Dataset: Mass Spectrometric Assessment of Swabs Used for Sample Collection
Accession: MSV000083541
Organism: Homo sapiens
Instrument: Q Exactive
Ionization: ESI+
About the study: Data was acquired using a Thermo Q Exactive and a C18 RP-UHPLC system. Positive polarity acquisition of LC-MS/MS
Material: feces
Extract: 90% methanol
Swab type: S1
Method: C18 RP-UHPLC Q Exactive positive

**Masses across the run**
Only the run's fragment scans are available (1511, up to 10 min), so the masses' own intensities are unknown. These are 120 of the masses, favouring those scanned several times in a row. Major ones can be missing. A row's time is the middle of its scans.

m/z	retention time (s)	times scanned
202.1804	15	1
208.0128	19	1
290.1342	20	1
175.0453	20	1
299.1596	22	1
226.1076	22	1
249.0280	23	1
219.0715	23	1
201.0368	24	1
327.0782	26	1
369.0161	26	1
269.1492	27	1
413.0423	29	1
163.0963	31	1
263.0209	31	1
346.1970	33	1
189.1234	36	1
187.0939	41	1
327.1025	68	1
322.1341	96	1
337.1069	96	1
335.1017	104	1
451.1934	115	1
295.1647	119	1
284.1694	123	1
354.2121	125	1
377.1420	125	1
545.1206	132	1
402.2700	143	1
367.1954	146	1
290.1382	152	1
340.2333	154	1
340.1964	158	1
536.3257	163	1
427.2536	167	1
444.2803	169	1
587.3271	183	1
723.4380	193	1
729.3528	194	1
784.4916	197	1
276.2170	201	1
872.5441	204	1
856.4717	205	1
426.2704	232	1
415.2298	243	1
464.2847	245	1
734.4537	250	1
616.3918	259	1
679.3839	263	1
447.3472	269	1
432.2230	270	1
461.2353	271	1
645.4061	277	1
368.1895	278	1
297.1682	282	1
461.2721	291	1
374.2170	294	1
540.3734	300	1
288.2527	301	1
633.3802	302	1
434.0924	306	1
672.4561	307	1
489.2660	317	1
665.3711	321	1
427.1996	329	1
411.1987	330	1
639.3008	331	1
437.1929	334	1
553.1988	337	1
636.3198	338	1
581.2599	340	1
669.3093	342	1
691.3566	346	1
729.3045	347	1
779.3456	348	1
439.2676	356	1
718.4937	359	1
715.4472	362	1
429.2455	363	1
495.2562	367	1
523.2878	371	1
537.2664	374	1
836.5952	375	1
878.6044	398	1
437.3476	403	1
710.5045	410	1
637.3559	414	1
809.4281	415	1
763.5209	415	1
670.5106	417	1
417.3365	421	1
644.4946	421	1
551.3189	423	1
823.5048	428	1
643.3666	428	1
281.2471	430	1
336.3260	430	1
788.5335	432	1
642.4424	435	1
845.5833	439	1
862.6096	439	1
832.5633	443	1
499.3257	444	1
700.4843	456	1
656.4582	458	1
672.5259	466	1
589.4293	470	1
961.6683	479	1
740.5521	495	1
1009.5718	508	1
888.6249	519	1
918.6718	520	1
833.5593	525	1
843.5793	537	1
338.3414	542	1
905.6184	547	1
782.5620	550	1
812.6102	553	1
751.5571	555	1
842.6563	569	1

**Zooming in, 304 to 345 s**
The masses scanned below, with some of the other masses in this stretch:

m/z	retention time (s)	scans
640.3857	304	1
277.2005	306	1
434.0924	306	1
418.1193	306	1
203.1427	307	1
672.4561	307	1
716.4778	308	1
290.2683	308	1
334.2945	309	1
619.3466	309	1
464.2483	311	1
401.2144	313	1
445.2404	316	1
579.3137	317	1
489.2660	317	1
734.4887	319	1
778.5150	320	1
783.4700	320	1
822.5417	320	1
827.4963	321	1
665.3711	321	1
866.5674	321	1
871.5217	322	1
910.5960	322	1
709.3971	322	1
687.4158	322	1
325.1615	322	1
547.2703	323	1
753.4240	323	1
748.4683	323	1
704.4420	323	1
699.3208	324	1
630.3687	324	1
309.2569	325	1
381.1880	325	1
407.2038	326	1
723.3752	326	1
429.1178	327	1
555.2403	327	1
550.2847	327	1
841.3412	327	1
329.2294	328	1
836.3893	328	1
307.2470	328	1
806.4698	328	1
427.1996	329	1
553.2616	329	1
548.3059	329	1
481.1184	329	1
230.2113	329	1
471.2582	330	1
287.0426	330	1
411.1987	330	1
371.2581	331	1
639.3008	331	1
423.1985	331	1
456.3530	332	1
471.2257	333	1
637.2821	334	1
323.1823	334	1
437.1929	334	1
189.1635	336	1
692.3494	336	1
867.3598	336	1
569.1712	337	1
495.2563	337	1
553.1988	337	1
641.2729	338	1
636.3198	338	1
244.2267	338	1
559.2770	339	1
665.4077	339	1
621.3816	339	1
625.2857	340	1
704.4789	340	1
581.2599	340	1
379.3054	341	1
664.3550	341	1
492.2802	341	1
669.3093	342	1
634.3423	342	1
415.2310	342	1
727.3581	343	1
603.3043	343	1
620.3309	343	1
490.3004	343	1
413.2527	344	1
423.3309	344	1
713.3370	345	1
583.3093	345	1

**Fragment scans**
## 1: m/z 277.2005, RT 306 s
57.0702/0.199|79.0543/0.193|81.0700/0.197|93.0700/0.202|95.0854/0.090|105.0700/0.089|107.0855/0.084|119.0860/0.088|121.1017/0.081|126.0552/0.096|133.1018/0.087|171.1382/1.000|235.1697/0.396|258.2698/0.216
C14H29O5+; most likely C14H28O5 as [M+H]+. No structure assigned. Class: Fatty Acyls.
Chance of each structure for C14H28O5 [M+H]+: 0.34 2-[2-(2-hydroxyethoxy)ethoxy]ethyl octanoate, CCCCCCCC(=O)OCCOCCOCCO | 0.04 2-[2-(2-hydroxyethoxy)ethoxy]ethyl 2-ethylhexanoate, CCCCC(CC)C(=O)OCCOCCOCCO | 0.62 something else
Assigned peaks: m/z 57.0702 C4H9+ | m/z 79.0543 C6H7+ | m/z 81.0700 C6H9+ | m/z 93.0700 C7H9+ | m/z 95.0854 C7H11+ | m/z 105.0700 C8H9+ | m/z 107.0855 C8H11+ | m/z 119.0860 C9H11+ | m/z 121.1017 C9H13+ | m/z 171.1382 C10H19O2+ (C4H10O3 lost)

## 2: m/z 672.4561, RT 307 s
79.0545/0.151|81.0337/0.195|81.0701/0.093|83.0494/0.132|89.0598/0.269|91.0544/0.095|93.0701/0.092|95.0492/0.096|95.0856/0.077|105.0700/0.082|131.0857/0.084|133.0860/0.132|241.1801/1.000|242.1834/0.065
C32H66NO13+; most likely C32H62O13 as [M+NH4]+. No structure assigned.
Assigned peaks: m/z 79.0545 C6H7+ | m/z 81.0337 C5H5O+ | m/z 81.0701 C6H9+ | m/z 83.0494 C5H7O+ | m/z 89.0598 C4H9O2+ | m/z 91.0544 C7H7+ | m/z 93.0701 C7H9+ | m/z 95.0492 C6H7O+ | m/z 95.0856 C7H11+ | m/z 105.0700 C8H9+ | m/z 131.0857 C10H11+ | m/z 241.1801 C14H25O3+

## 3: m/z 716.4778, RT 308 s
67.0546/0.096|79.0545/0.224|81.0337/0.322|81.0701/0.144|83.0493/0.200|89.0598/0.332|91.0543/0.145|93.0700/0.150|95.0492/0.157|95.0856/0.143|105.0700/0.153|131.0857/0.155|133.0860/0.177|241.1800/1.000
Best ion formula, uncertain: C34H70NO14+. Another ion of the same compound would help confirm this.
Assigned peaks: m/z 67.0546 C5H7+ | m/z 79.0545 C6H7+ | m/z 81.0337 C5H5O+ | m/z 81.0701 C6H9+ | m/z 83.0493 C5H7O+ | m/z 89.0598 C4H9O2+ | m/z 91.0543 C7H7+ | m/z 93.0700 C7H9+ | m/z 95.0492 C6H7O+ | m/z 95.0856 C7H11+ | m/z 105.0700 C8H9+ | m/z 131.0857 C10H11+ | m/z 241.1800 C14H25O3+

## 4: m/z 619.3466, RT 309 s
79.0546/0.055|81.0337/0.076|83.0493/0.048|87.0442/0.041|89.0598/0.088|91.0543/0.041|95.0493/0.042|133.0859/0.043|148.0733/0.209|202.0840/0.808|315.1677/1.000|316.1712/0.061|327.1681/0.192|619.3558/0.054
[M+Na]+ of C33H48N4O6, probably Stercobilinogen, CCC1C(=O)NC(Cc2[nH]c(Cc3[nH]c(CC4NC(=O)C(C)C4CC)c(C)c3CCC(=O)O)c(CCC(=O)O)c2C)C1C.
Chance of each structure for C33H48N4O6 [M+Na]+: 0.74 Stercobilinogen, CCC1C(=O)NC(Cc2[nH]c(Cc3[nH]c(CC4NC(=O)C(C)C4CC)c(C)c3CCC(=O)O)c(CCC(=O)O)c2C)C1C | 0.26 something else
Assigned peaks: m/z 79.0546 C6H7+ | m/z 81.0337 C5H5O+ | m/z 83.0493 C5H7O+ | m/z 87.0442 C4H7O2+ | m/z 91.0543 C7H7+ | m/z 95.0493 C6H7O+ | m/z 148.0733 C7H11NNaO+ | m/z 202.0840 C10H13NNaO2+ | m/z 327.1681 C17H24N2NaO3+

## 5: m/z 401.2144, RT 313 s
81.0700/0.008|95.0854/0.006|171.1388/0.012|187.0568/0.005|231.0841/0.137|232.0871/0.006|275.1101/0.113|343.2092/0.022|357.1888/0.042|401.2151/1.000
C18H34NaO8+; most likely C18H34O8 as [M+Na]+. No structure assigned. Class: Carboxylic acids and derivatives.
Chance of each structure for C18H34O8 [M+Na]+: 0.48 CCCCCCCC(=O)OCCOCCOCCOCCOCC(=O)O | 0.25 CCCCC(CC)C(=O)OCCOCCOCCOCCOCC(=O)O | 0.27 something else
Assigned peaks: m/z 81.0700 C6H9+ | m/z 95.0854 C7H11+ | m/z 171.1388 C10H19O2+ | m/z 231.0841 C8H16NaO6+ (C10H18O2 lost) | m/z 275.1101 C10H20NaO7+ (C8H14O lost) | m/z 343.2092 C16H32NaO6+ (C2H2O2 lost) | m/z 357.1888 C16H30NaO7+ (C2H4O lost) | m/z 401.2151 C18H34NaO8+ precursor

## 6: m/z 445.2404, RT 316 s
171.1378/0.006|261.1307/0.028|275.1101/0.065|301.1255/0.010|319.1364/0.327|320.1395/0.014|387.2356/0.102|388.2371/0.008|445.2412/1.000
C20H38NaO9+; most likely C20H38O9 as [M+Na]+. No structure assigned. Class: Carboxylic acids and derivatives.
Chance of each structure for C20H38O9 [M+Na]+: 0.45 CCCCCCCC(=O)OCCOCCOCCOCCOCCOCC(=O)O | 0.26 CCCCC(CC)C(=O)OCCOCCOCCOCCOCCOCC(=O)O | 0.29 something else
Assigned peaks: m/z 261.1307 C10H22NaO6+ (C10H16O3 lost) | m/z 275.1101 C10H20NaO7+ (C10H18O2 lost) | m/z 319.1364 C12H24NaO8+ (C8H14O lost) | m/z 387.2356 C18H36NaO7+ (C2H2O2 lost) | m/z 445.2412 C20H38NaO9+ precursor

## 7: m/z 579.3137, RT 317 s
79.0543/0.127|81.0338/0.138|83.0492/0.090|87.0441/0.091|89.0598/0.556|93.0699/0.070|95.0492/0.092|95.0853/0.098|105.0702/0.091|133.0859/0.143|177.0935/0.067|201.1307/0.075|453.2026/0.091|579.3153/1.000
By mass alone: 105.0702 C8H9+, 95.0853 C7H11+, 95.0492 C6H7O+, 93.0699 C7H9+, 89.0598 C4H9O2+, 87.0441 C4H7O2+, 83.0492 C5H7O+, 81.0338 C5H5O+, 79.0543 C6H7+. Often a marker: 89.0598 (polyethylene glycol unit); isomers are possible.

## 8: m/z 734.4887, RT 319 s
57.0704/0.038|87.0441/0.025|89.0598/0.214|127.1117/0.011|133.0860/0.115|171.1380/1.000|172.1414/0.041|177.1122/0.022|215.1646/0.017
[M+NH4]+ of C34H68O15, probably CCCCCCCC(=O)OCCOCCOCCOCCOCCOCCOCCOCCOCCOCCOCCOCCOCCO.
Chance of each structure for C34H68O15 [M+NH4]+: 0.73 CCCCCCCC(=O)OCCOCCOCCOCCOCCOCCOCCOCCOCCOCCOCCOCCOCCO | 0.04 CCCCC(CC)C(=O)OCCOCCOCCOCCOCCOCCOCCOCCOCCOCCOCCOCCOCCO | 0.23 something else
Assigned peaks: m/z 89.0598 C4H9O2+ (piece *CCOCCO) | m/z 171.1380 C10H19O2+ (piece *CCOC(=O)CCCCCCC)

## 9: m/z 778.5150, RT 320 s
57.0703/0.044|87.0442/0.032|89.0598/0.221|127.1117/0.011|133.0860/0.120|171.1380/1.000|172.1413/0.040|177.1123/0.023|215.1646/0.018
[M+NH4]+ of C36H72O16, probably CCCCCCCC(=O)OCCOCCOCCOCCOCCOCCOCCOCCOCCOCCOCCOCCOCCOCCO. Class: Fatty Acyls.
Chance of each structure for C36H72O16 [M+NH4]+: 0.72 CCCCCCCC(=O)OCCOCCOCCOCCOCCOCCOCCOCCOCCOCCOCCOCCOCCOCCO | 0.04 CCCCC(CC)C(=O)OCCOCCOCCOCCOCCOCCOCCOCCOCCOCCOCCOCCOCCOCCO | 0.24 something else
Assigned peaks: m/z 57.0703 C4H9+ (piece *CCCC) | m/z 89.0598 C4H9O2+ (piece *CCOCCO) | m/z 171.1380 C10H19O2+ (piece *CCOC(=O)CCCCCCC)

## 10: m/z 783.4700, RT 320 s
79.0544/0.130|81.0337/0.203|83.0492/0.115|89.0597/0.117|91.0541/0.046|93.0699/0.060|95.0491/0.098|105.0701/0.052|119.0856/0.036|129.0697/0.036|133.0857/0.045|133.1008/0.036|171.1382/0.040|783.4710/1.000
Elutes with scan 9, and together they fit one molecule, C36H72O16, as [M+NH4]+ there and [M+Na]+ here. [M+Na]+ of C36H72O16; best candidate, uncertain: CCCCCCCC(=O)OCCOCCOCCOCCOCCOCCOCCOCCOCCOCCOCCOCCOCCOCCO. Class: Fatty Acyls. Another ion of the same compound would help confirm this.
Assigned peaks: m/z 79.0544 C6H7+ | m/z 81.0337 C5H5O+ | m/z 83.0492 C5H7O+ | m/z 89.0597 C4H9O2+ | m/z 91.0541 C7H7+ | m/z 93.0699 C7H9+ | m/z 95.0491 C6H7O+ | m/z 105.0701 C8H9+ | m/z 119.0856 C9H11+ | m/z 129.0697 C10H9+ | m/z 171.1382 C10H19O2+ | m/z 783.4710 C36H72NaO16+ precursor

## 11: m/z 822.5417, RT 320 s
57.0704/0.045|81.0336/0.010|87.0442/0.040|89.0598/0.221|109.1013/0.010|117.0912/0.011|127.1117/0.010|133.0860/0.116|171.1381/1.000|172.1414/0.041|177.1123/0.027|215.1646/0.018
[M+NH4]+ of C38H76O17, probably CCCCCCCC(=O)OCCOCCOCCOCCOCCOCCOCCOCCOCCOCCOCCOCCOCCOCCOCCO. Class: Fatty Acyls.
Chance of each structure for C38H76O17 [M+NH4]+: 0.73 CCCCCCCC(=O)OCCOCCOCCOCCOCCOCCOCCOCCOCCOCCOCCOCCOCCOCCOCCO | 0.04 CCCCC(CC)C(=O)OCCOCCOCCOCCOCCOCCOCCOCCOCCOCCOCCOCCOCCOCCOCCO | 0.23 something else
Assigned peaks: m/z 57.0704 C4H9+ (piece *CCCC) | m/z 87.0442 C4H7O2+ | m/z 89.0598 C4H9O2+ (piece *CCOCCO) | m/z 171.1381 C10H19O2+ (piece *CCOC(=O)CCCCCCC)

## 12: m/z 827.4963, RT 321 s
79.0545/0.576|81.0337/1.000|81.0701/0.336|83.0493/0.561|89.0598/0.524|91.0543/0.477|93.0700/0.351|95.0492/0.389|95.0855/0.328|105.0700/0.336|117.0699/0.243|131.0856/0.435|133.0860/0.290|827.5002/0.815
Comes out with scan 11, and together they fit one molecule, C38H76O17, as [M+NH4]+ there and [M+Na]+ here. [M+Na]+ of C38H76O17; best candidate, uncertain: CCCCCCCC(=O)OCCOCCOCCOCCOCCOCCOCCOCCOCCOCCOCCOCCOCCOCCOCCO. Another ion of the same compound would help confirm this.
Assigned peaks: m/z 79.0545 C6H7+ | m/z 81.0337 C5H5O+ | m/z 81.0701 C6H9+ | m/z 83.0493 C5H7O+ | m/z 89.0598 C4H9O2+ | m/z 91.0543 C7H7+ | m/z 93.0700 C7H9+ | m/z 95.0492 C6H7O+ | m/z 95.0855 C7H11+ | m/z 105.0700 C8H9+ | m/z 117.0699 C9H9+ | m/z 131.0856 C10H11+ | m/z 827.5002 C38H76NaO17+ precursor

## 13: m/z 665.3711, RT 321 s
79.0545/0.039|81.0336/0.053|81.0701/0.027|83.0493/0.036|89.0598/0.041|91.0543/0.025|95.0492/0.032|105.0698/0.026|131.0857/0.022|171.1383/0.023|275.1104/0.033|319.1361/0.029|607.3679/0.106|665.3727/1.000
C30H58NaO14+; most likely C30H58O14 as [M+Na]+. No structure assigned. Another ion of the same compound would help confirm this.
Assigned peaks: m/z 79.0545 C6H7+ | m/z 81.0336 C5H5O+ | m/z 81.0701 C6H9+ | m/z 83.0493 C5H7O+ | m/z 89.0598 C4H9O2+ | m/z 91.0543 C7H7+ | m/z 95.0492 C6H7O+ | m/z 105.0698 C8H9+ | m/z 131.0857 C10H11+ | m/z 171.1383 C10H19O2+ | m/z 275.1104 C10H20NaO7+ | m/z 319.1361 C12H24NaO8+ | m/z 665.3727 C30H58NaO14+ precursor

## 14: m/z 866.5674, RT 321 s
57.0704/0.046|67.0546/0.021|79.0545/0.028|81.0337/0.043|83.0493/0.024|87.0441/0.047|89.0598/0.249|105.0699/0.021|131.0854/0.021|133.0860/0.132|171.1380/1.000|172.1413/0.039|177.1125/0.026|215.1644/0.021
[M+NH4]+ of C40H80O18, probably CCCCCCCC(=O)OCCOCCOCCOCCOCCOCCOCCOCCOCCOCCOCCOCCOCCOCCOCCOCCO. Class: Fatty Acyls.
Chance of each structure for C40H80O18 [M+NH4]+: 0.72 CCCCCCCC(=O)OCCOCCOCCOCCOCCOCCOCCOCCOCCOCCOCCOCCOCCOCCOCCOCCO | 0.28 something else
Assigned peaks: m/z 57.0704 C4H9+ (piece *CCCC) | m/z 81.0337 C5H5O+ | m/z 87.0441 C4H7O2+ | m/z 89.0598 C4H9O2+ (piece *CCOCCO) | m/z 171.1380 C10H19O2+ (piece *CCOC(=O)CCCCCCC)

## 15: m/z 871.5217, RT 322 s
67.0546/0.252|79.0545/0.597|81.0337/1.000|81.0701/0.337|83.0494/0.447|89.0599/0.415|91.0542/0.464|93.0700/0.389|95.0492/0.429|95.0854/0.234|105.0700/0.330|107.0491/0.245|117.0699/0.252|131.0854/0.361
Elutes with scan 14, and together they fit one molecule, C40H80O18, as [M+NH4]+ there and [M+Na]+ here. [M+Na]+ of C40H80O18; best candidate, uncertain: CCCCCCCC(=O)OCCOCCOCCOCCOCCOCCOCCOCCOCCOCCOCCOCCOCCOCCOCCOCCO. Class: Fatty Acyls. Another ion of the same compound would help confirm this.
Assigned peaks: m/z 67.0546 C5H7+ | m/z 79.0545 C6H7+ | m/z 81.0337 C5H5O+ | m/z 81.0701 C6H9+ | m/z 83.0494 C5H7O+ | m/z 89.0599 C4H9O2+ | m/z 91.0542 C7H7+ | m/z 93.0700 C7H9+ | m/z 95.0492 C6H7O+ | m/z 95.0854 C7H11+ | m/z 105.0700 C8H9+ | m/z 107.0491 C7H7O+ | m/z 117.0699 C9H9+ | m/z 131.0854 C10H11+

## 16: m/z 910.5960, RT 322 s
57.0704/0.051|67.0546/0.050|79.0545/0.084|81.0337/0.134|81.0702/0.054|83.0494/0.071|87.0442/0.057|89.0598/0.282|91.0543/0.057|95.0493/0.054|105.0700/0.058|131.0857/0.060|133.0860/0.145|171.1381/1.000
Best ion formula, uncertain: C42H88NO19+.
Chance of each structure for C42H84O19 [M+NH4]+: 0.24 CCCCCCCC(=O)OCCOCCOCCOCCOCCOCCOCCOCCOCCOCCOCCOCCOCCOCCOCCOCCOCCO | 0.04 CCCCC(CC)C(=O)OCCOCCOCCOCCOCCOCCOCCOCCOCCOCCOCCOCCOCCOCCOCCOCCOCCO (in silico) | 0.72 something else
Assigned peaks: m/z 57.0704 C4H9+ | m/z 67.0546 C5H7+ | m/z 79.0545 C6H7+ | m/z 81.0337 C5H5O+ | m/z 81.0702 C6H9+ | m/z 83.0494 C5H7O+ | m/z 87.0442 C4H7O2+ | m/z 89.0598 C4H9O2+ | m/z 91.0543 C7H7+ | m/z 95.0493 C6H7O+ | m/z 105.0700 C8H9+ | m/z 131.0857 C10H11+ | m/z 171.1381 C10H19O2+

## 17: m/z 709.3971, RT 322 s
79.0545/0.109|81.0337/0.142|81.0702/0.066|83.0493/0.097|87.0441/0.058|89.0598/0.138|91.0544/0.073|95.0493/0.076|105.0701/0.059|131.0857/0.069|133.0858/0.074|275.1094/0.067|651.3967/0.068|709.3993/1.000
C32H62NaO15+; most likely C32H62O15 as [M+Na]+. No structure assigned.
Chance of each structure for C32H62O15 [M+Na]+: 0.18 CCCCCCCC(=O)OCCOCCOCCOCCOCCOCCOCCOCCOCCOCCOCCOCC(=O)O | 0.15 CCCCC(CC)C(=O)OCCOCCOCCOCCOCCOCCOCCOCCOCCOCCOCCOCC(=O)O | 0.67 something else
Assigned peaks: m/z 79.0545 C6H7+ | m/z 81.0337 C5H5O+ | m/z 81.0702 C6H9+ | m/z 83.0493 C5H7O+ | m/z 87.0441 C4H7O2+ | m/z 89.0598 C4H9O2+ | m/z 91.0544 C7H7+ | m/z 95.0493 C6H7O+ | m/z 105.0701 C8H9+ | m/z 131.0857 C10H11+ | m/z 275.1094 C10H20NaO7+ | m/z 651.3967 C32H59O13+ | m/z 709.3993 C32H62NaO15+ precursor

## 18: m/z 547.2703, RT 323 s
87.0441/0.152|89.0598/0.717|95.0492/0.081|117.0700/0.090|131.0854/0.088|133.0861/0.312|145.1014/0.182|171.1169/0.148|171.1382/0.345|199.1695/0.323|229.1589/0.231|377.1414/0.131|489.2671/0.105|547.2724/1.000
By mass alone: 171.1382 C10H19O2+, 171.1169 C13H15+, 145.1014 C11H13+, 131.0854 C10H11+, 117.0700 C9H9+, 95.0492 C6H7O+, 89.0598 C4H9O2+, 87.0441 C4H7O2+. Often a marker: 89.0598 (polyethylene glycol unit); isomers are possible. Tentative formulas, best first: C21H43N2O14+, score 0.38.

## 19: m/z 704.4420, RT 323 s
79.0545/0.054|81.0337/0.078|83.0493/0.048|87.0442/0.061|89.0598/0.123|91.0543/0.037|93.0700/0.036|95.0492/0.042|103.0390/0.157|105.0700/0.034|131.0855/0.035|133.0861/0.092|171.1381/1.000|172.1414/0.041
Comes out with scan 17, and together they fit one molecule, C32H62O15, as [M+Na]+ there and [M+NH4]+ here. [M+NH4]+ of C32H62O15; best candidate, uncertain: CCCCCCCC(=O)OCCOCCOCCOCCOCCOCCOCCOCCOCCOCCOCCOCC(=O)O. Class: Carboxylic acids and derivatives.
Chance of each structure for C32H62O15 [M+NH4]+: 0.51 CCCCCCCC(=O)OCCOCCOCCOCCOCCOCCOCCOCCOCCOCCOCCOCC(=O)O | 0.03 CCCCCCCC(=O)OCCOC(=O)COCCOCCOCCOCCOCCOCCOCCOCCOCCOCCO (in silico) | 0.46 something else
Assigned peaks: m/z 79.0545 C6H7+ | m/z 81.0337 C5H5O+ | m/z 83.0493 C5H7O+ | m/z 87.0442 C4H7O2+ | m/z 89.0598 C4H9O2+ | m/z 95.0492 C6H7O+ | m/z 103.0390 C4H7O3+ | m/z 171.1381 C10H19O2+

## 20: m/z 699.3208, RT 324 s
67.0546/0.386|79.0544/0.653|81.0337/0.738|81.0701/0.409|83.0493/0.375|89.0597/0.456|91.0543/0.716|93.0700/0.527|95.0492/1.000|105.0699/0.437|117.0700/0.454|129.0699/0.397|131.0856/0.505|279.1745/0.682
Best ion formula, uncertain: C34H51O15+. A better scan would help confirm this.
Assigned peaks: m/z 67.0546 C5H7+ | m/z 79.0544 C6H7+ | m/z 81.0337 C5H5O+ | m/z 81.0701 C6H9+ | m/z 83.0493 C5H7O+ | m/z 89.0597 C4H9O2+ | m/z 91.0543 C7H7+ | m/z 93.0700 C7H9+ | m/z 95.0492 C6H7O+ | m/z 105.0699 C8H9+ | m/z 117.0700 C9H9+ | m/z 129.0699 C10H9+ | m/z 131.0856 C10H11+ | m/z 279.1745 C20H23O+

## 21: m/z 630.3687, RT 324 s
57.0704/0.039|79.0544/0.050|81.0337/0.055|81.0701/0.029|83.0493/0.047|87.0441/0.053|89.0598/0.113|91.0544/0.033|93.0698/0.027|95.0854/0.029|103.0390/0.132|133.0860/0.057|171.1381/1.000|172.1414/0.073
Tentative formulas, best first: C28H56NO14+, score 0.57. The first would be C28H52O14 as [M+NH4]+. Under C28H56NO14+: assigned product ions: 171.1381 C10H19O2+, 103.0390 C4H7O3+, 89.0598 C4H9O2+, 87.0441 C4H7O2+, 83.0493 C5H7O+, 81.0337 C5H5O+, 79.0544 C6H7+.

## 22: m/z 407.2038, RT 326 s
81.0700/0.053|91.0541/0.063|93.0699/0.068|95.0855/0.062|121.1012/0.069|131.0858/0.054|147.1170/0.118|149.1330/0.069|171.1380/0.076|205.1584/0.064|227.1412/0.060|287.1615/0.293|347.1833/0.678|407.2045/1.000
C20H32NaO7+; most likely C20H32O7 as [M+Na]+. No structure assigned.
Assigned peaks: m/z 81.0700 C6H9+ | m/z 91.0541 C7H7+ | m/z 93.0699 C7H9+ | m/z 95.0855 C7H11+ | m/z 121.1012 C9H13+ | m/z 131.0858 C10H11+ | m/z 147.1170 C11H15+ | m/z 149.1330 C11H17+ | m/z 171.1380 C10H19O2+ | m/z 205.1584 C14H21O+ | m/z 227.1412 C14H20NaO+ (C6H12O6 lost) | m/z 287.1615 C16H24NaO3+ (C4H8O4 lost) | m/z 347.1833 C18H28NaO5+ (C2H4O2 lost) | m/z 407.2045 C20H32NaO7+ precursor

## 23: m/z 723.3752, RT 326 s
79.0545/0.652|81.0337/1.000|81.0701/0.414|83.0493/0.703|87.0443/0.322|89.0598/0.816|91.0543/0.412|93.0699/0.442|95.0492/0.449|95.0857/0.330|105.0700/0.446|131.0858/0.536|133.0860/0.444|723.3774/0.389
By mass alone: 131.0858 C10H11+, 105.0700 C8H9+, 95.0857 C7H11+, 95.0492 C6H7O+, 93.0699 C7H9+, 91.0543 C7H7+, 89.0598 C4H9O2+, 87.0443 C4H7O2+, 83.0493 C5H7O+, 81.0701 C6H9+, 81.0337 C5H5O+, 79.0545 C6H7+. Often a marker: 91.0543 (benzyl or tropylium), 89.0598 (polyethylene glycol unit); isomers are possible. Tentative formulas, best first: C41H55O11+, score 0.20; C29H59N2O18+, score 0.08.

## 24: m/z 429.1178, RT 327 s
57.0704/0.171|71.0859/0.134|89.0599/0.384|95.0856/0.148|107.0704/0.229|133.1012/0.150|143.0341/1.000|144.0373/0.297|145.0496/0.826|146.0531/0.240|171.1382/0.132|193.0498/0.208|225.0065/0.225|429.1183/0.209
Best ion formula, uncertain: C22H21O9+. A better scan would help confirm this.
Assigned peaks: m/z 57.0704 C4H9+ | m/z 71.0859 C5H11+ | m/z 89.0599 C4H9O2+ | m/z 95.0856 C7H11+ | m/z 107.0704 C4H11O3+ | m/z 143.0341 C6H7O4+ | m/z 145.0496 C6H9O4+ | m/z 193.0498 C10H9O4+ | m/z 429.1183 C22H21O9+ precursor

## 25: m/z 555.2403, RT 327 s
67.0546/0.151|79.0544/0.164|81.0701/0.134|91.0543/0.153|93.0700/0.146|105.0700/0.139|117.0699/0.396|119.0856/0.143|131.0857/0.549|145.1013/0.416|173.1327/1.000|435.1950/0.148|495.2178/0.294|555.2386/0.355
C25H40NaO12+; most likely C25H40O12 as [M+Na]+. No structure assigned. Another ion of the same compound would help confirm this.
Assigned peaks: m/z 67.0546 C5H7+ | m/z 79.0544 C6H7+ | m/z 81.0701 C6H9+ | m/z 91.0543 C7H7+ | m/z 93.0700 C7H9+ | m/z 105.0700 C8H9+ | m/z 117.0699 C9H9+ | m/z 119.0856 C9H11+ | m/z 131.0857 C10H11+ | m/z 145.1013 C11H13+ | m/z 173.1327 C13H17+ | m/z 555.2386 C25H40NaO12+ precursor

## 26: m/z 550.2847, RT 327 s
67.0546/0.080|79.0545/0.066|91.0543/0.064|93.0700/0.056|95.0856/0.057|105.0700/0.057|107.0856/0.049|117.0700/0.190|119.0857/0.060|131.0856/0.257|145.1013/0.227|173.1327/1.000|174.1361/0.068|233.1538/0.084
Elutes with scan 25, and together they fit one molecule, C25H40O12, as [M+Na]+ there and [M+NH4]+ here. So this ion is probably C25H44NO12+.
Assigned peaks: m/z 67.0546 C5H7+ | m/z 79.0545 C6H7+ | m/z 91.0543 C7H7+ | m/z 93.0700 C7H9+ | m/z 95.0856 C7H11+ | m/z 105.0700 C8H9+ | m/z 107.0856 C8H11+ | m/z 117.0700 C9H9+ | m/z 119.0857 C9H11+ | m/z 131.0856 C10H11+ | m/z 145.1013 C11H13+ | m/z 173.1327 C13H17+ | m/z 233.1538 C15H21O2+

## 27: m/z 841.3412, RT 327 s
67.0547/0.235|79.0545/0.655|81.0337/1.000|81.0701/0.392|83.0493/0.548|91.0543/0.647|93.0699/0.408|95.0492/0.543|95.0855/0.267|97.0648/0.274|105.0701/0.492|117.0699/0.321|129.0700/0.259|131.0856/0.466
By mass alone: 131.0856 C10H11+, 129.0700 C10H9+, 117.0699 C9H9+, 105.0701 C8H9+, 97.0648 C6H9O+, 95.0855 C7H11+, 95.0492 C6H7O+, 93.0699 C7H9+, 91.0543 C7H7+, 83.0493 C5H7O+, 81.0701 C6H9+, 81.0337 C5H5O+, 79.0545 C6H7+, 67.0547 C5H7+. Often a marker: 91.0543 (benzyl or tropylium); isomers are possible.

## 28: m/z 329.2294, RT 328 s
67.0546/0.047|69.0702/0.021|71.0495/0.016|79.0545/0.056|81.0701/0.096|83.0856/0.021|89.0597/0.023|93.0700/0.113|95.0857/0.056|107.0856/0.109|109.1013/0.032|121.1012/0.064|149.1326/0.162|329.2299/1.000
C16H34NaO5+; most likely C16H34O5 as [M+Na]+. No structure assigned. Another ion of the same compound would help confirm this.
Assigned peaks: m/z 67.0546 C5H7+ | m/z 69.0702 C5H9+ | m/z 71.0495 C4H7O+ | m/z 79.0545 C6H7+ | m/z 81.0701 C6H9+ | m/z 83.0856 C6H11+ | m/z 89.0597 C4H9O2+ | m/z 93.0700 C7H9+ | m/z 95.0857 C7H11+ | m/z 107.0856 C8H11+ | m/z 109.1013 C8H13+ | m/z 121.1012 C9H13+ | m/z 149.1326 C11H17+ | m/z 329.2299 C16H34NaO5+ precursor

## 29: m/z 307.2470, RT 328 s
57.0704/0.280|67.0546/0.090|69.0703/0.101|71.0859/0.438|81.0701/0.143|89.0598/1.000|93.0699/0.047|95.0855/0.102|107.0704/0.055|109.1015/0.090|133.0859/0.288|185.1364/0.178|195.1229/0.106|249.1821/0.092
Elutes with scan 28, and the two masses fit one molecule, C16H34O5, as [M+Na]+ there and [M+H]+ here. Tentatively CCCCCCCCOCCOCCOCCOCCO or a related isomer (C16H34O5, [M+H]+).
Chance of each structure for C16H34O5 [M+H]+: 0.42 CCCCCCCCOCCOCCOCCOCCO | 0.58 something else
Assigned peaks: m/z 57.0704 C4H9+ | m/z 67.0546 C5H7+ | m/z 69.0703 C5H9+ | m/z 71.0859 C5H11+ | m/z 81.0701 C6H9+ | m/z 89.0598 C4H9O2+ | m/z 93.0699 C7H9+ | m/z 95.0855 C7H11+ | m/z 107.0704 C4H11O3+ | m/z 109.1015 C8H13+ | m/z 195.1229 C8H19O5+ (C8H16 lost)

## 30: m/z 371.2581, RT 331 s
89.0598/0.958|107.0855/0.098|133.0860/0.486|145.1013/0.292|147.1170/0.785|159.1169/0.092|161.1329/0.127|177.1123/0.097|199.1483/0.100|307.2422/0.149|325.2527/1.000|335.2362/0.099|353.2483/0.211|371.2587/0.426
Composition C24H35O3+; not identified further.
Chance of each structure for C24H36O4 [M+H-H2O]+: 0.26 3,12-Diketocholanic acid, CC(CCC(=O)O)C1CCC2C3CCC4CC(=O)CCC4(C)C3CC(=O)C12C | 0.74 something else
Assigned peaks: m/z 107.0855 C8H11+ | m/z 145.1013 C11H13+ | m/z 147.1170 C11H15+ | m/z 159.1169 C12H15+ | m/z 161.1329 C12H17+ | m/z 199.1483 C15H19+ (C9H16O3 lost) | m/z 307.2422 C23H31+ (CH2O2 + H2O lost) | m/z 325.2527 C23H33O+ (CH2O2 lost) | m/z 335.2362 C24H31O+ (2 H2O lost) | m/z 353.2483 C24H33O2+ (H2O lost) | m/z 371.2587 C24H35O3+ precursor

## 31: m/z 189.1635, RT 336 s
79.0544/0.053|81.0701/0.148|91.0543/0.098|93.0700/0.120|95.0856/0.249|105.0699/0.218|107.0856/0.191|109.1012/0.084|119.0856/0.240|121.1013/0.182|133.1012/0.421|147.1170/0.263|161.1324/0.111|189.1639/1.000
Composition C14H21+; not identified further.
Assigned peaks: m/z 79.0544 C6H7+ (C8H14 lost) | m/z 81.0701 C6H9+ (C8H12 lost) | m/z 91.0543 C7H7+ (C7H14 lost) | m/z 93.0700 C7H9+ (C7H12 lost) | m/z 95.0856 C7H11+ (C7H10 lost) | m/z 105.0699 C8H9+ (C6H12 lost) | m/z 107.0856 C8H11+ (C6H10 lost) | m/z 109.1012 C8H13+ (C6H8 lost) | m/z 119.0856 C9H11+ (C5H10 lost) | m/z 121.1013 C9H13+ (C5H8 lost) | m/z 147.1170 C11H15+ (C3H6 lost) | m/z 161.1324 C12H17+ (C2H4 lost) | m/z 189.1639 C14H21+ precursor

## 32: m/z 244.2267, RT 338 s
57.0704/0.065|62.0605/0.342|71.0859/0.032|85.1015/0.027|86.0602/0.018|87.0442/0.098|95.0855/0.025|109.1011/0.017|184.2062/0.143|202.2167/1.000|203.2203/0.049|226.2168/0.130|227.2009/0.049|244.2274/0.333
C14H30NO2+; most likely C14H29NO2 as [M+H]+. No structure assigned. Class: Carboxylic acids and derivatives.
Chance of each structure for C14H29NO2 [M+H]+: 0.21 CCCCCCCCCCN(CCO)C(C)=O (in silico) | 0.79 something else
Assigned peaks: m/z 57.0704 C4H9+ (C10H21NO2 lost) | m/z 62.0605 C2H8NO+ (C12H22O lost) | m/z 87.0442 C4H7O2+ (C10H23N lost) | m/z 184.2062 C12H26N+ (C2H4O2 lost) | m/z 202.2167 C12H28NO+ (C2H2O lost) | m/z 226.2168 C14H28NO+ (H2O lost) | m/z 227.2009 C14H27O2+ (NH3 lost) | m/z 244.2274 C14H30NO2+ precursor

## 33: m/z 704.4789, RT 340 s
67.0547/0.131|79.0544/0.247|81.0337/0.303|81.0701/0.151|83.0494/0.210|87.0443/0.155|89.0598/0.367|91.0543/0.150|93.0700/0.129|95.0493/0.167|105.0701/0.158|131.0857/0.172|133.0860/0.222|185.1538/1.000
C33H70NO14+; most likely C33H66O14 as [M+NH4]+. No structure assigned. Class: Fatty Acyls.
Chance of each structure for C33H66O14 [M+NH4]+: 0.43 CCCCCCCCC(=O)OCCOCCOCCOCCOCCOCCOCCOCCOCCOCCOCCOCCO | 0.57 something else
Assigned peaks: m/z 67.0547 C5H7+ | m/z 79.0544 C6H7+ | m/z 81.0337 C5H5O+ | m/z 81.0701 C6H9+ | m/z 83.0494 C5H7O+ | m/z 87.0443 C4H7O2+ | m/z 89.0598 C4H9O2+ | m/z 91.0543 C7H7+ | m/z 93.0700 C7H9+ | m/z 95.0493 C6H7O+ | m/z 105.0701 C8H9+ | m/z 131.0857 C10H11+ | m/z 185.1538 C11H21O2+

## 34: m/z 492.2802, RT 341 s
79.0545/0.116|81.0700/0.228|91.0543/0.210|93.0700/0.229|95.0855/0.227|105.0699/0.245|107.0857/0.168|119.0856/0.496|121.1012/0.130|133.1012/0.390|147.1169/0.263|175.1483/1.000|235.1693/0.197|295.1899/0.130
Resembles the [M+NH4]+ spectrum of a known compound (CC(=CCC(COC1OC(CO)C(O)C(O)C1O)C(C)C(=O)O)CC1CC(C)C(=O)O1, m/z 464.2490); the precursor differs by +C2H4. (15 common, 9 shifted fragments) Likely C23H38O10, observed as [M+NH4]+. The formula is firmer than the structure.
Assigned peaks: m/z 79.0545 C6H7+ | m/z 81.0700 C6H9+ | m/z 91.0543 C7H7+ | m/z 93.0700 C7H9+ | m/z 95.0855 C7H11+ | m/z 105.0699 C8H9+ | m/z 107.0857 C8H11+ | m/z 119.0856 C9H11+ | m/z 121.1012 C9H13+ | m/z 147.1169 C11H15+ | m/z 175.1483 C13H19+

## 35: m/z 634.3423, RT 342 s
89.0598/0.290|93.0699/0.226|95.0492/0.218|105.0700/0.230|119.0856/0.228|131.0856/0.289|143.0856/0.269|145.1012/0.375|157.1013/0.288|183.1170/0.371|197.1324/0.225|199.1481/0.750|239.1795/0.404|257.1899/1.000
C30H52NO13+; most likely C30H48O13 as [M+NH4]+. No structure assigned.
Assigned peaks: m/z 89.0598 C4H9O2+ | m/z 93.0699 C7H9+ | m/z 95.0492 C6H7O+ | m/z 105.0700 C8H9+ | m/z 119.0856 C9H11+ | m/z 131.0856 C10H11+ | m/z 143.0856 C11H11+ | m/z 145.1012 C11H13+ | m/z 157.1013 C12H13+ | m/z 183.1170 C14H15+ | m/z 197.1324 C15H17+ | m/z 199.1481 C15H19+ | m/z 239.1795 C18H23+ | m/z 257.1899 C18H25O+

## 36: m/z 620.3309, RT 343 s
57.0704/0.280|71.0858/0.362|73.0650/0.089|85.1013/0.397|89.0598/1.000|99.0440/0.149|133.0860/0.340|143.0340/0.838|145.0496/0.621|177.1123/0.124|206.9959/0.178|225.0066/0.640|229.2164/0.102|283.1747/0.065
C26H54NO13S+; most likely C26H50O13S as [M+NH4]+. No structure assigned. Class: Fatty Acyls.
Chance of each structure for C26H50O13S [M+NH4]+: 0.06 CCCCCCCCCCOCCOCCOCCOCCOCCOCCOC(=O)C(CC(=O)O)S(=O)(=O)O (in silico) | 0.05 CCCCCCCCCCOCCOCCOCCOCCOCCOCCOC(=O)CC(C(=O)O)S(=O)(=O)O (in silico) | 0.89 something else
Assigned peaks: m/z 57.0704 C4H9+ | m/z 71.0858 C5H11+ | m/z 73.0650 C4H9O+ | m/z 85.1013 C6H13+ | m/z 89.0598 C4H9O2+ | m/z 99.0440 C5H7O2+ | m/z 143.0340 C6H7O4+ | m/z 145.0496 C6H9O4+ | m/z 177.1123 C8H17O4+ | m/z 206.9959 C6H7O6S+ | m/z 225.0066 C6H9O7S+ | m/z 229.2164 C14H29O2+ | m/z 283.1747 C12H27O7+

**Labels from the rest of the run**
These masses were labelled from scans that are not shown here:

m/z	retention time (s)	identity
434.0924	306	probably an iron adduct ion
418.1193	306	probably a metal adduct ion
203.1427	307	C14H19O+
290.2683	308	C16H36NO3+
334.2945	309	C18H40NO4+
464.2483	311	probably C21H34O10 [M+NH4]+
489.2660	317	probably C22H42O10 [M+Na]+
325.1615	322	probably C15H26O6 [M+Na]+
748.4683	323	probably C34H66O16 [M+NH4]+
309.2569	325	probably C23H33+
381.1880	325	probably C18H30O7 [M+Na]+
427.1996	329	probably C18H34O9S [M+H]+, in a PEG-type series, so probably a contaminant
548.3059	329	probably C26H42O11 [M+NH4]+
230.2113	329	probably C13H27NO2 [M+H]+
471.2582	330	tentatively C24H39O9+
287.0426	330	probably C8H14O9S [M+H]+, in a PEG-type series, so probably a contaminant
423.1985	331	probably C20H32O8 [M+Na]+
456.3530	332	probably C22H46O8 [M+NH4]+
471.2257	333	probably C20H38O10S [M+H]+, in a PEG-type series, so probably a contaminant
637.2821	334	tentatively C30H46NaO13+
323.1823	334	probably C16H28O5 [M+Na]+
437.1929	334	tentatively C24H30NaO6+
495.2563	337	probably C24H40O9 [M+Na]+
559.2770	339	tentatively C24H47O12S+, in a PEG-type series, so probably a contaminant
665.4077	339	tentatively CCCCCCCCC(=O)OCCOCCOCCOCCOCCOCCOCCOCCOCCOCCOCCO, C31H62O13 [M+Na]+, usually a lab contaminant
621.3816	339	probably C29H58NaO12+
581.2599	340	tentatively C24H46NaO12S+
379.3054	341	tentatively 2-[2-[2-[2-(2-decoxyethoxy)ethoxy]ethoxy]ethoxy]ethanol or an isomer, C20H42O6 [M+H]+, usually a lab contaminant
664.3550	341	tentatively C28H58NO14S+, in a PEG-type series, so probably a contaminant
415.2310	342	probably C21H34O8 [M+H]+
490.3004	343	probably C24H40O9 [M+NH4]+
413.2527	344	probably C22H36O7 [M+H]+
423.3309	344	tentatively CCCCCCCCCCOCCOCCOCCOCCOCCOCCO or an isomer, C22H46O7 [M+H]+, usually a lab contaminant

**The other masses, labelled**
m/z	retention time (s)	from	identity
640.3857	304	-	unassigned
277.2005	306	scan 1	probably C14H28O5 [M+H]+
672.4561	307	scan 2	probably C32H62O13 [M+NH4]+
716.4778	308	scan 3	tentatively C34H70NO14+
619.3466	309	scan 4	likely Stercobilinogen, C33H48N4O6 [M+Na]+
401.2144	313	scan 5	probably C18H34O8 [M+Na]+
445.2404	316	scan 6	probably C20H38O9 [M+Na]+
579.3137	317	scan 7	unassigned
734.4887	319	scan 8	likely CCCCCCCC(=O)OCCOCCOCCOCCOCCOCCOCCOCCOCCOCCOCCOCCOCCO, C34H68O15 [M+NH4]+, usually a lab contaminant
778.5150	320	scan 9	likely CCCCCCCC(=O)OCCOCCOCCOCCOCCOCCOCCOCCOCCOCCOCCOCCOCCOCCO, C36H72O16 [M+NH4]+, usually a lab contaminant
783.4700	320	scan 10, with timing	probably [M+Na]+ of the molecule that gives 778.5150 (C36H72O16), usually a lab contaminant
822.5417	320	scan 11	likely CCCCCCCC(=O)OCCOCCOCCOCCOCCOCCOCCOCCOCCOCCOCCOCCOCCOCCOCCO, C38H76O17 [M+NH4]+, usually a lab contaminant
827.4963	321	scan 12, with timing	probably [M+Na]+ of the molecule that gives 822.5417 (C38H76O17), usually a lab contaminant
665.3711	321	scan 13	probably C30H58O14 [M+Na]+, in a PEG-type series, so probably a contaminant
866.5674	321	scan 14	likely CCCCCCCC(=O)OCCOCCOCCOCCOCCOCCOCCOCCOCCOCCOCCOCCOCCOCCOCCOCCO, C40H80O18 [M+NH4]+, usually a lab contaminant
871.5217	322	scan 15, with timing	probably [M+Na]+ of the molecule that gives 866.5674 (C40H80O18), usually a lab contaminant
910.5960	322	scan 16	tentatively C42H88NO19+, in a PEG-type series, so probably a contaminant
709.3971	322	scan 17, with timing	probably [M+Na]+ of the molecule that gives 704.4420 (C32H62O15), usually a lab contaminant
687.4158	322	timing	probably [M+H]+ of the molecule that gives 704.4420 (C32H62O15), usually a lab contaminant
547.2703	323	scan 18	unassigned
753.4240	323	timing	probably [M+Na]+ of the molecule that gives 748.4683 (C34H66O16)
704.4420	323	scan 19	tentatively CCCCCCCC(=O)OCCOCCOCCOCCOCCOCCOCCOCCOCCOCCOCCOCC(=O)O, C32H62O15 [M+NH4]+, usually a lab contaminant
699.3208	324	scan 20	tentatively C34H51O15+
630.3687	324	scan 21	unassigned
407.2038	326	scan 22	probably C20H32O7 [M+Na]+
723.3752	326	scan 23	unassigned
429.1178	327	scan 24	tentatively C22H21O9+
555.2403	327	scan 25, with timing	probably [M+Na]+ of the molecule that gives 550.2847 (C25H40O12)
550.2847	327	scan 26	probably C25H40O12 [M+NH4]+
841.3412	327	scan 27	unassigned
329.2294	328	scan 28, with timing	probably [M+Na]+ of the molecule that gives 307.2470 (tentatively CCCCCCCCOCCOCCOCCOCCO or an isomer), usually a lab contaminant
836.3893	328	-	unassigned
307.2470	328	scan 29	tentatively CCCCCCCCOCCOCCOCCOCCO or an isomer, C16H34O5 [M+H]+, usually a lab contaminant
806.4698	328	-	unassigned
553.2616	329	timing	probably [M+Na]+ of the molecule that gives 548.3059 (C26H42O11)
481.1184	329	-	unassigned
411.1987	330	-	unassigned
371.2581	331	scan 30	C24H35O3+
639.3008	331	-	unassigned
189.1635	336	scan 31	C14H21+
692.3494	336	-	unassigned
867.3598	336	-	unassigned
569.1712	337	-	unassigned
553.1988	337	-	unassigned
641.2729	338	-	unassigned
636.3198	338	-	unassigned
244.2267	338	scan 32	probably C14H29NO2 [M+H]+
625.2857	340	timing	probably [M+Na]+ of the molecule that gives 620.3309 (C26H50O13S), in a PEG-type series, so probably a contaminant
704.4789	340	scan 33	probably C33H66O14 [M+NH4]+
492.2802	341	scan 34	probably C23H38O10 [M+NH4]+
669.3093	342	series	likely a PEG-type polymer or detergent, in a series 44.026 Da apart in neutral mass
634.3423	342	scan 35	probably C30H48O13 [M+NH4]+
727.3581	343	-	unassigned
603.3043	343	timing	probably [M+H]+ of the molecule that gives 620.3309 (C26H50O13S), in a PEG-type series, so probably a contaminant
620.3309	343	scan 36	probably C26H50O13S [M+NH4]+, in a PEG-type series, so probably a contaminant
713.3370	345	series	likely a PEG-type polymer or detergent, in a series 44.026 Da apart in neutral mass
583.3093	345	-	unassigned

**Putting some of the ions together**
- At 320 s, 2 masses probably come from one molecule, likely CCCCCCCC(=O)OCCOCCOCCOCCOCCOCCOCCOCCOCCOCCOCCOCCOCCOCCO (C36H72O16), usually a lab contaminant: 778.5150 [M+NH4]+ and 783.4700 [M+Na]+.
- At 320 s, 2 masses probably come from one molecule, likely CCCCCCCC(=O)OCCOCCOCCOCCOCCOCCOCCOCCOCCOCCOCCOCCOCCOCCOCCO (C38H76O17), usually a lab contaminant: 822.5417 [M+NH4]+ and 827.4963 [M+Na]+.
- At 321 s, 2 masses probably come from one molecule, likely CCCCCCCC(=O)OCCOCCOCCOCCOCCOCCOCCOCCOCCOCCOCCOCCOCCOCCOCCOCCO (C40H80O18), usually a lab contaminant: 866.5674 [M+NH4]+ and 871.5217 [M+Na]+.
- At 323 s, 2 masses probably come from one molecule, C34H66O16: 748.4683 [M+NH4]+ and 753.4240 [M+Na]+.
- At 323 s, 3 masses probably come from one molecule, tentatively CCCCCCCC(=O)OCCOCCOCCOCCOCCOCCOCCOCCOCCOCCOCCOCC(=O)O (C32H62O15), usually a lab contaminant: 704.4420 [M+NH4]+, 687.4158 [M+H]+ and 709.3971 [M+Na]+.
- At 327 s, 2 masses probably come from one molecule, C25H40O12: 550.2847 [M+NH4]+ and 555.2403 [M+Na]+.
- At 328 s, 2 masses probably come from one molecule, tentatively CCCCCCCCOCCOCCOCCOCCO or an isomer (C16H34O5), usually a lab contaminant: 307.2470 [M+H]+ and 329.2294 [M+Na]+.
- At 329 s, 2 masses probably come from one molecule, C26H42O11: 548.3059 [M+NH4]+ and 553.2616 [M+Na]+.
- At 343 s, 3 masses probably come from one molecule, C26H50O13S, in a PEG-type series, so probably a contaminant: 620.3309 [M+NH4]+, 603.3043 [M+H]+ and 625.2857 [M+Na]+.